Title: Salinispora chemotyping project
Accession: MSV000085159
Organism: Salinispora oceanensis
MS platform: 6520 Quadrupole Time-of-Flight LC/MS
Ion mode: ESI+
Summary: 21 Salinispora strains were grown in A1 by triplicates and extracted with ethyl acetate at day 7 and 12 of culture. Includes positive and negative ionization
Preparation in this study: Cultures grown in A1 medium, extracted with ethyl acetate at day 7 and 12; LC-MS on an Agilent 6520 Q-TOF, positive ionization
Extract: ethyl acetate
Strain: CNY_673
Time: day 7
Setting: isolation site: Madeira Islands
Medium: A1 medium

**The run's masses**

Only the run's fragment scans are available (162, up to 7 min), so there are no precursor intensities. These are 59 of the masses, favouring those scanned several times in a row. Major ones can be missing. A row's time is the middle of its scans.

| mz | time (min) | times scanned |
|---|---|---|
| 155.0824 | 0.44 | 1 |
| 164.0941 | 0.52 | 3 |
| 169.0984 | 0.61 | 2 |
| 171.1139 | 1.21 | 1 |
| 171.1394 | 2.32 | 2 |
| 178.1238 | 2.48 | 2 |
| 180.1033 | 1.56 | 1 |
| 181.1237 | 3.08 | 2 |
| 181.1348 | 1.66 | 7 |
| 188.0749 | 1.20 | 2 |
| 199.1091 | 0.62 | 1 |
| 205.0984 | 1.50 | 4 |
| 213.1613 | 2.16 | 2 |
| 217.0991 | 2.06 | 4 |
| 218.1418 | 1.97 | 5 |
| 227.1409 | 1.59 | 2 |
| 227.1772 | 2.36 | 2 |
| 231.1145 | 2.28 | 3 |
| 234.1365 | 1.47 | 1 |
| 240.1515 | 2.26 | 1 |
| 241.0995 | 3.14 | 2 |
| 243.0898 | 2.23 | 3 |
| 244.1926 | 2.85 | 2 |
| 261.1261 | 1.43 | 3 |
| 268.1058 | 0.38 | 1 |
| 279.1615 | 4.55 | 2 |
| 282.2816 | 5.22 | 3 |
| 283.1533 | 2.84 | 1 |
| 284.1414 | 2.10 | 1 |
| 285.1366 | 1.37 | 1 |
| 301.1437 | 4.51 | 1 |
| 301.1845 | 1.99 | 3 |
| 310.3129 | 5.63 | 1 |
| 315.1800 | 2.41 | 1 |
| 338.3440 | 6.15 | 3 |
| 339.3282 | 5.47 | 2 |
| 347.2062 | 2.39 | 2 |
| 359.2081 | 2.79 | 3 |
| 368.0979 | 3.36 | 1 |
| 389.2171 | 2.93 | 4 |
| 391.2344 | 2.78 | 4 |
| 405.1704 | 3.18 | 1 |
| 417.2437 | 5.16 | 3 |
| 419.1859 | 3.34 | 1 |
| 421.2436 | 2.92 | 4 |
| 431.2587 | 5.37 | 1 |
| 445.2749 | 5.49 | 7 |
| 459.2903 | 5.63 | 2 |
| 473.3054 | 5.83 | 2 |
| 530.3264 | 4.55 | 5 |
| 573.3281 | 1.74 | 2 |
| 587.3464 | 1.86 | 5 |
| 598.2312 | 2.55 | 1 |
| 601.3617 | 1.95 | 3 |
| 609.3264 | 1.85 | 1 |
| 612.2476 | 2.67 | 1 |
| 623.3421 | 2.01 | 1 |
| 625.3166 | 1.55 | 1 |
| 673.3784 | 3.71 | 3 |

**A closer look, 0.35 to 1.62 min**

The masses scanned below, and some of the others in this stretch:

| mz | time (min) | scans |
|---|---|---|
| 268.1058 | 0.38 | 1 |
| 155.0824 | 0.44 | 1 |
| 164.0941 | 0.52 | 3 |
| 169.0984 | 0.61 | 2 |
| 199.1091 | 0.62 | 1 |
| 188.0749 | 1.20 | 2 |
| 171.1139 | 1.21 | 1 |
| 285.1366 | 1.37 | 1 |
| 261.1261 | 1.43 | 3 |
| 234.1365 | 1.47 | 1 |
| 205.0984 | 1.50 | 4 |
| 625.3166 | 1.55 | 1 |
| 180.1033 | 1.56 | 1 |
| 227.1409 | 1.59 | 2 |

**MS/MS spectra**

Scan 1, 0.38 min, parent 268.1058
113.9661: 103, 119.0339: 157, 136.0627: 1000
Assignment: Likely formula C10H13N5O4 ([M+H]+, ion C10H14N5O4+).
Ranked candidates for C10H13N5O4 [M+H]+:
- Adenosine, Nc1ncnc2c1ncn2C1OC(CO)C(O)C1O, p=0.32
- other, p=0.68

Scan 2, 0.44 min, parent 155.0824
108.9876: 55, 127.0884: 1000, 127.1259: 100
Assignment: Tentative composition C7H11N2O2+.

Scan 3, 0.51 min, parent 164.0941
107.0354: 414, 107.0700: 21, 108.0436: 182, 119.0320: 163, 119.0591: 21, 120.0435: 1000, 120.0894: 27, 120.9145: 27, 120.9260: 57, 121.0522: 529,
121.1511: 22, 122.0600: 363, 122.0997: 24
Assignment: Tentatively 6-dimethylaminopurine, CN(C)c1ncnc2nc[nH]c12 (C7H9N5, [M+H]+). Class: Imidazopyrimidines. This scan alone may not settle the call.
Fragment ions:
- 107.0354 C4H3N4+ loss of C3H7N
- 108.0436 C4H4N4+•
- 120.0435 C5H4N4+•
Ranked candidates for C7H9N5 [M+H]+:
- 6-dimethylaminopurine, CN(C)c1ncnc2nc[nH]c12, p=0.60
- other, p=0.40

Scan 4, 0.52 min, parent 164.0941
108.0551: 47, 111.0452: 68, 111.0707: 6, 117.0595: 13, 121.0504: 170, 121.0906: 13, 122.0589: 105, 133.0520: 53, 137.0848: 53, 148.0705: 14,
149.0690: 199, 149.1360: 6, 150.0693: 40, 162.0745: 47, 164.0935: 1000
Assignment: Tentatively 6-dimethylaminopurine, CN(C)c1ncnc2nc[nH]c12 (C7H9N5, [M+H]+). Class: Imidazopyrimidines. This scan alone may not settle the call.
Fragment ions:
- 108.0551 C5H6N3+ loss of C2H4N2
- 121.0504 C5H5N4+ loss of C2H5N
- 122.0589 C5H6N4+•
- 149.0690 C6H7N5+•
- 164.0935 C7H10N5+ (precursor)
Ranked candidates for C7H9N5 [M+H]+:
- 6-dimethylaminopurine, CN(C)c1ncnc2nc[nH]c12, p=0.60
- other, p=0.40

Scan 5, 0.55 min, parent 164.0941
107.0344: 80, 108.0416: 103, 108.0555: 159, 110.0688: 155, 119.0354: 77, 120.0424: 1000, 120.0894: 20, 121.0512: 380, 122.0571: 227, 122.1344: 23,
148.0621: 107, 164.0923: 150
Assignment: [M+H]+ of C7H9N5, probably 6-dimethylaminopurine, CN(C)c1ncnc2nc[nH]c12.
Fragment ions:
- 107.0344 C4H3N4+ loss of C3H7N
- 108.0555 C5H6N3+ loss of C2H4N2
- 119.0354 C5H3N4+ loss of C2H7N
- 120.0424 C5H4N4+•
- 121.0512 C5H5N4+ loss of C2H5N
- 148.0621 C6H6N5+ loss of CH4
- 164.0923 C7H10N5+ (precursor)
Ranked candidates for C7H9N5 [M+H]+:
- 6-dimethylaminopurine, CN(C)c1ncnc2nc[nH]c12, p=0.70
- other, p=0.30

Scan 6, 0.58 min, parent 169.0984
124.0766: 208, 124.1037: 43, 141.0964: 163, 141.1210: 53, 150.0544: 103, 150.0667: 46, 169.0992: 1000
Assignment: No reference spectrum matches. No confident formula. Mass differences fit CH3NO to 124.0766. Small ions: 124.0766 C7H10NO+.

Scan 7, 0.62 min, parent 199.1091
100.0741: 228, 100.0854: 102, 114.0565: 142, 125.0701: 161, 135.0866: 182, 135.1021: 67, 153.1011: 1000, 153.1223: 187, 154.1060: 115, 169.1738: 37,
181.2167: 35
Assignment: Likely formula C9H14N2O3 ([M+H]+, ion C9H15N2O3+).
Fragment ions:
- 125.0701 C6H9N2O+ loss of C3H6O2
- 153.1011 C8H13N2O+ loss of CH2O2

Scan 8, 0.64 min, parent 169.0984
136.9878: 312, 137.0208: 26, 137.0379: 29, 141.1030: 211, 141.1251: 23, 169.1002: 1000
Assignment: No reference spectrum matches. No confident formula. Mass differences fit CO to 141.1030. Small ions: 141.1030 C7H13N2O+.

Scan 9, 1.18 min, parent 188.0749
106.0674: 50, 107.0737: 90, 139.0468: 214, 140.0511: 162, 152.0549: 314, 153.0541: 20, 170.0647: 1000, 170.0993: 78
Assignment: Tentative composition C8H14NO2S+. The call may need more than this one scan.

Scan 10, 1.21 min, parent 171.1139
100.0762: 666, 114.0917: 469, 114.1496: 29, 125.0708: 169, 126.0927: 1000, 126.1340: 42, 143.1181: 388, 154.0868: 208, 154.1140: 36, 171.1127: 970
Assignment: Likely formula C8H14N2O2 ([M+H]+, ion C8H15N2O2+).
Fragment ions:
- 100.0762 C5H10NO+ loss of C3H5NO
- 114.0917 C6H12NO+ loss of C2H3NO
- 125.0708 C6H9N2O+ loss of C2H6O
- 143.1181 C7H15N2O+ loss of CO
- 154.0868 C8H12NO2+ loss of NH3
- 171.1127 C8H15N2O2+ (precursor)
Ranked candidates for C8H14N2O2 [M+H]+:
- 3-morpholin-4-ylpyrrolidin-2-one, O=C1NCCC1N1CCOCC1, p=0.47
- 2-methyl-5-propan-2-yl-2,5-dihydropyrazine-3,6-diol, CC1N=C(O)C(C(C)C)N=C1O, p=0.10
- 1,5-diazecane-2,6-dione, O=C1CCCCNC(=O)CCN1, p=0.07
- other, p=0.36

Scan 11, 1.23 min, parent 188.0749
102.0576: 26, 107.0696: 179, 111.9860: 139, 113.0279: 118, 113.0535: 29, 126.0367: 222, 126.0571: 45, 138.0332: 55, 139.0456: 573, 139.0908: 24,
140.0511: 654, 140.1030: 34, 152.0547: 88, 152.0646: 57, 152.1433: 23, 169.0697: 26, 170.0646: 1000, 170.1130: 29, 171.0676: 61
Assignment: Tentative composition C8H14NO2S+. The call may need more than this one scan.

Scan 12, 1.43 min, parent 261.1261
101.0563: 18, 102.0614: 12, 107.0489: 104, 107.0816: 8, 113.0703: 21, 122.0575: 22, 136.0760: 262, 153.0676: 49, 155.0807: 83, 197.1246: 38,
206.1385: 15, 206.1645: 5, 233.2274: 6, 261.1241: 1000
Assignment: [M+H]+ of C14H16N2O3; probably cyclo(tyrosyl-prolyl), O=C1NC(Cc2ccc(O)cc2)C(=O)N2CCCC12 or a near isomer. Class: Carboxylic acids and derivatives.
Fragment ions:
- 107.0489 C7H7O+ loss of C7H10N2O2
- 113.0703 C5H9N2O+ loss of C9H8O2
- 136.0760 C8H10NO+ loss of C6H7NO2
- 155.0807 C7H11N2O2+ loss of C7H6O
- 261.1241 C14H17N2O3+ (precursor)

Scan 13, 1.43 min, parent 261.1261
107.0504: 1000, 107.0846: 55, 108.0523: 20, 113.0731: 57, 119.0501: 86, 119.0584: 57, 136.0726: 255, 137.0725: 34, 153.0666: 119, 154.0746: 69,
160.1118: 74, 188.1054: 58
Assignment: Ion formula C14H17N2O3+; adduct and structure open. This scan alone may not settle the call.

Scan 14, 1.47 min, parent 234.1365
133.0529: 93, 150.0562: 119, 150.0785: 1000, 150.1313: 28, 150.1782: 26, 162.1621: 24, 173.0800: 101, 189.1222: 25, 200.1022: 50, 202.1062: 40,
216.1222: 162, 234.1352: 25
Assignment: Tentative composition C11H16N5O+. The call may need more than this one scan.
Fragment ions:
- 150.0785 C8H10N2O+•
- 234.1352 C11H16N5O+ (precursor)
Ranked candidates for C11H15N5O [M+H]+:
- 2-methyl-4-[(9-methylpurin-6-yl)amino]but-2-en-1-ol, CC(=CCNc1ncnc2c1ncn2C)CO, p=0.23
- 2-methyl-4-[(7-methylpurin-6-yl)amino]but-2-en-1-ol, CC(=CCNc1ncnc2ncn(C)c12)CO, p=0.03
- CC(=CCNc1ncn(C)c2ncnc1-2)CO (in silico), p=0.03
- other, p=0.71

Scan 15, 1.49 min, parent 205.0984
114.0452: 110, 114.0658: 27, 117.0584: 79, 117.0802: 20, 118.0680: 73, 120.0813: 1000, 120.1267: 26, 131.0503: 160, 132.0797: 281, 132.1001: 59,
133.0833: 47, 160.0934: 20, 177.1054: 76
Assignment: Likely formula C11H12N2O2 ([M+H]+, ion C11H13N2O2+). This scan alone may not settle the call.
Fragment ions:
- 114.0452 C9H6+•
- 120.0813 C8H10N+ loss of C3H3NO2
- 132.0797 C9H10N+ loss of C2H3NO2
Ranked candidates for C11H12N2O2 [M+H]+:
- O=C1CNC(=O)C(Cc2ccccc2)N1, p=0.38
- 5-benzyl-1,3-diazinane-4,6-dione, O=C1NCNC(=O)C1Cc1ccccc1, p=0.03
- other, p=0.59

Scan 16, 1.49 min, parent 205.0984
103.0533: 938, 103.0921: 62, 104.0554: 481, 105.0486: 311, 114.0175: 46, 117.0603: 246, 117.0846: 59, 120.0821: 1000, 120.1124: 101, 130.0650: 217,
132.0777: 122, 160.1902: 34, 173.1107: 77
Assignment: Ion formula C11H13N2O2+; adduct and structure open. This scan alone may not settle the call.

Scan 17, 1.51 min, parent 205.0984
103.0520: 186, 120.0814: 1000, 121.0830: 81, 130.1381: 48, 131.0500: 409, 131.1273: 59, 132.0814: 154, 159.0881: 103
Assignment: Likely formula C11H12N2O2 ([M+H]+, ion C11H13N2O2+).
Fragment ions:
- 120.0814 C8H10N+ loss of C3H3NO2
- 131.0500 C9H7O+ loss of C2H6N2O
- 132.0814 C9H10N+ loss of C2H3NO2

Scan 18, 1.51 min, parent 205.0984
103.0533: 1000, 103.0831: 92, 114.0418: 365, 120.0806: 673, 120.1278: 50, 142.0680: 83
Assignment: Ion formula C11H13N2O2+; adduct and structure open. Class: Carboxylic acids and derivatives.
Fragment ions:
- 103.0533 C8H7+ loss of C3H6N2O2
- 120.0806 C8H10N+ loss of C3H3NO2

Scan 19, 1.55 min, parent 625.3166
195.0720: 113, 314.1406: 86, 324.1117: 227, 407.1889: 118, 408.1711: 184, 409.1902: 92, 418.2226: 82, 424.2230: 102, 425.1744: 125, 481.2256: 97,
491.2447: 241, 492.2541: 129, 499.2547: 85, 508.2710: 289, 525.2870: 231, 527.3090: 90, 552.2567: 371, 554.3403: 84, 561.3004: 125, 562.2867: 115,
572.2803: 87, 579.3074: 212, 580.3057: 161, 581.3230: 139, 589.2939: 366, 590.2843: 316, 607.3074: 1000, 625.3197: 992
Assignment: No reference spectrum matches. No confident formula. Mass differences fit 2 H2O to 589.2939, CO2 to 581.3230, CH2O2 to 579.3074, CH2O2 + H2O to 561.3004.

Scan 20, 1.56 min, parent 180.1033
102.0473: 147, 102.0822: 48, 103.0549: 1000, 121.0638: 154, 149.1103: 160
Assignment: Tentative composition C10H14NO2+.
Fragment ions:
- 102.0473 C8H6+•
- 103.0549 C8H7+ loss of C2H7NO2
- 121.0638 C8H9O+ loss of C2H5NO

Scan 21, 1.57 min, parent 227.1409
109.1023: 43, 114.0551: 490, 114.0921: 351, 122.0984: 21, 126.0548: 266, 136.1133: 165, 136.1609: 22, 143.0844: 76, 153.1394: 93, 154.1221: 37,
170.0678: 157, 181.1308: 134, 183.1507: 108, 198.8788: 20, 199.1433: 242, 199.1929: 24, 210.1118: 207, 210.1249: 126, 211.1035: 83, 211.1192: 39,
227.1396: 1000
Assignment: [M+H]+ of C11H18N2O3; a weak lead is cyclo(L-Leu-L-4-Hyp), CC(C)CC1NC(=O)C2CC(O)CN2C1=O or something close to it. Class: Carboxylic acids and derivatives.
Fragment ions:
- 114.0551 C5H8NO2+ loss of C6H11NO
- 114.0921 C6H12NO+ loss of C5H7NO2
- 126.0548 C6H8NO2+ loss of C5H11NO
- 153.1394 C9H17N2+ loss of C2H2O3
- 154.1221 C9H16NO+ loss of C2H3NO2
- 170.0678 C7H10N2O3+•
- 199.1433 C10H19N2O2+ loss of CO
- 210.1118 C11H16NO3+ loss of NH3
- 227.1396 C11H19N2O3+ (precursor)
Ranked candidates for C11H18N2O3 [M+H]+:
- cyclo(L-Leu-L-4-Hyp), CC(C)CC1NC(=O)C2CC(O)CN2C1=O, p=0.13
- CCC(C)C1NC(=O)C2CC(O)CN2C1=O, p=0.06
- other, p=0.81

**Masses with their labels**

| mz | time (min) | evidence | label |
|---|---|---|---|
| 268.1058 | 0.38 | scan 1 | probably C10H13N5O4 [M+H]+ |
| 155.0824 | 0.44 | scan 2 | tentatively C7H11N2O2+ |
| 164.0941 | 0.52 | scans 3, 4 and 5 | likely 6-dimethylaminopurine, C7H9N5 [M+H]+ |
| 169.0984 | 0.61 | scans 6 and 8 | not assigned |
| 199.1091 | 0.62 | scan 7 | probably C9H14N2O3 [M+H]+ |
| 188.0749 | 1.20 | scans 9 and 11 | tentatively C8H14NO2S+ |
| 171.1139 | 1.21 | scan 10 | probably C8H14N2O2 [M+H]+ |
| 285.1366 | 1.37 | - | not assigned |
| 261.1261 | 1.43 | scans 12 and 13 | likely cyclo(tyrosyl-prolyl) or an isomer, C14H16N2O3 [M+H]+ |
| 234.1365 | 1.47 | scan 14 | tentatively C11H16N5O+ |
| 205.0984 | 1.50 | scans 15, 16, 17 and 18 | probably C11H12N2O2 [M+H]+ |
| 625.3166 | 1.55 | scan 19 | not assigned |
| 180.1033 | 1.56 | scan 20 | tentatively C10H14NO2+ |
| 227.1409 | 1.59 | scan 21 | tentatively cyclo(L-Leu-L-4-Hyp) or an isomer, C11H18N2O3 [M+H]+ |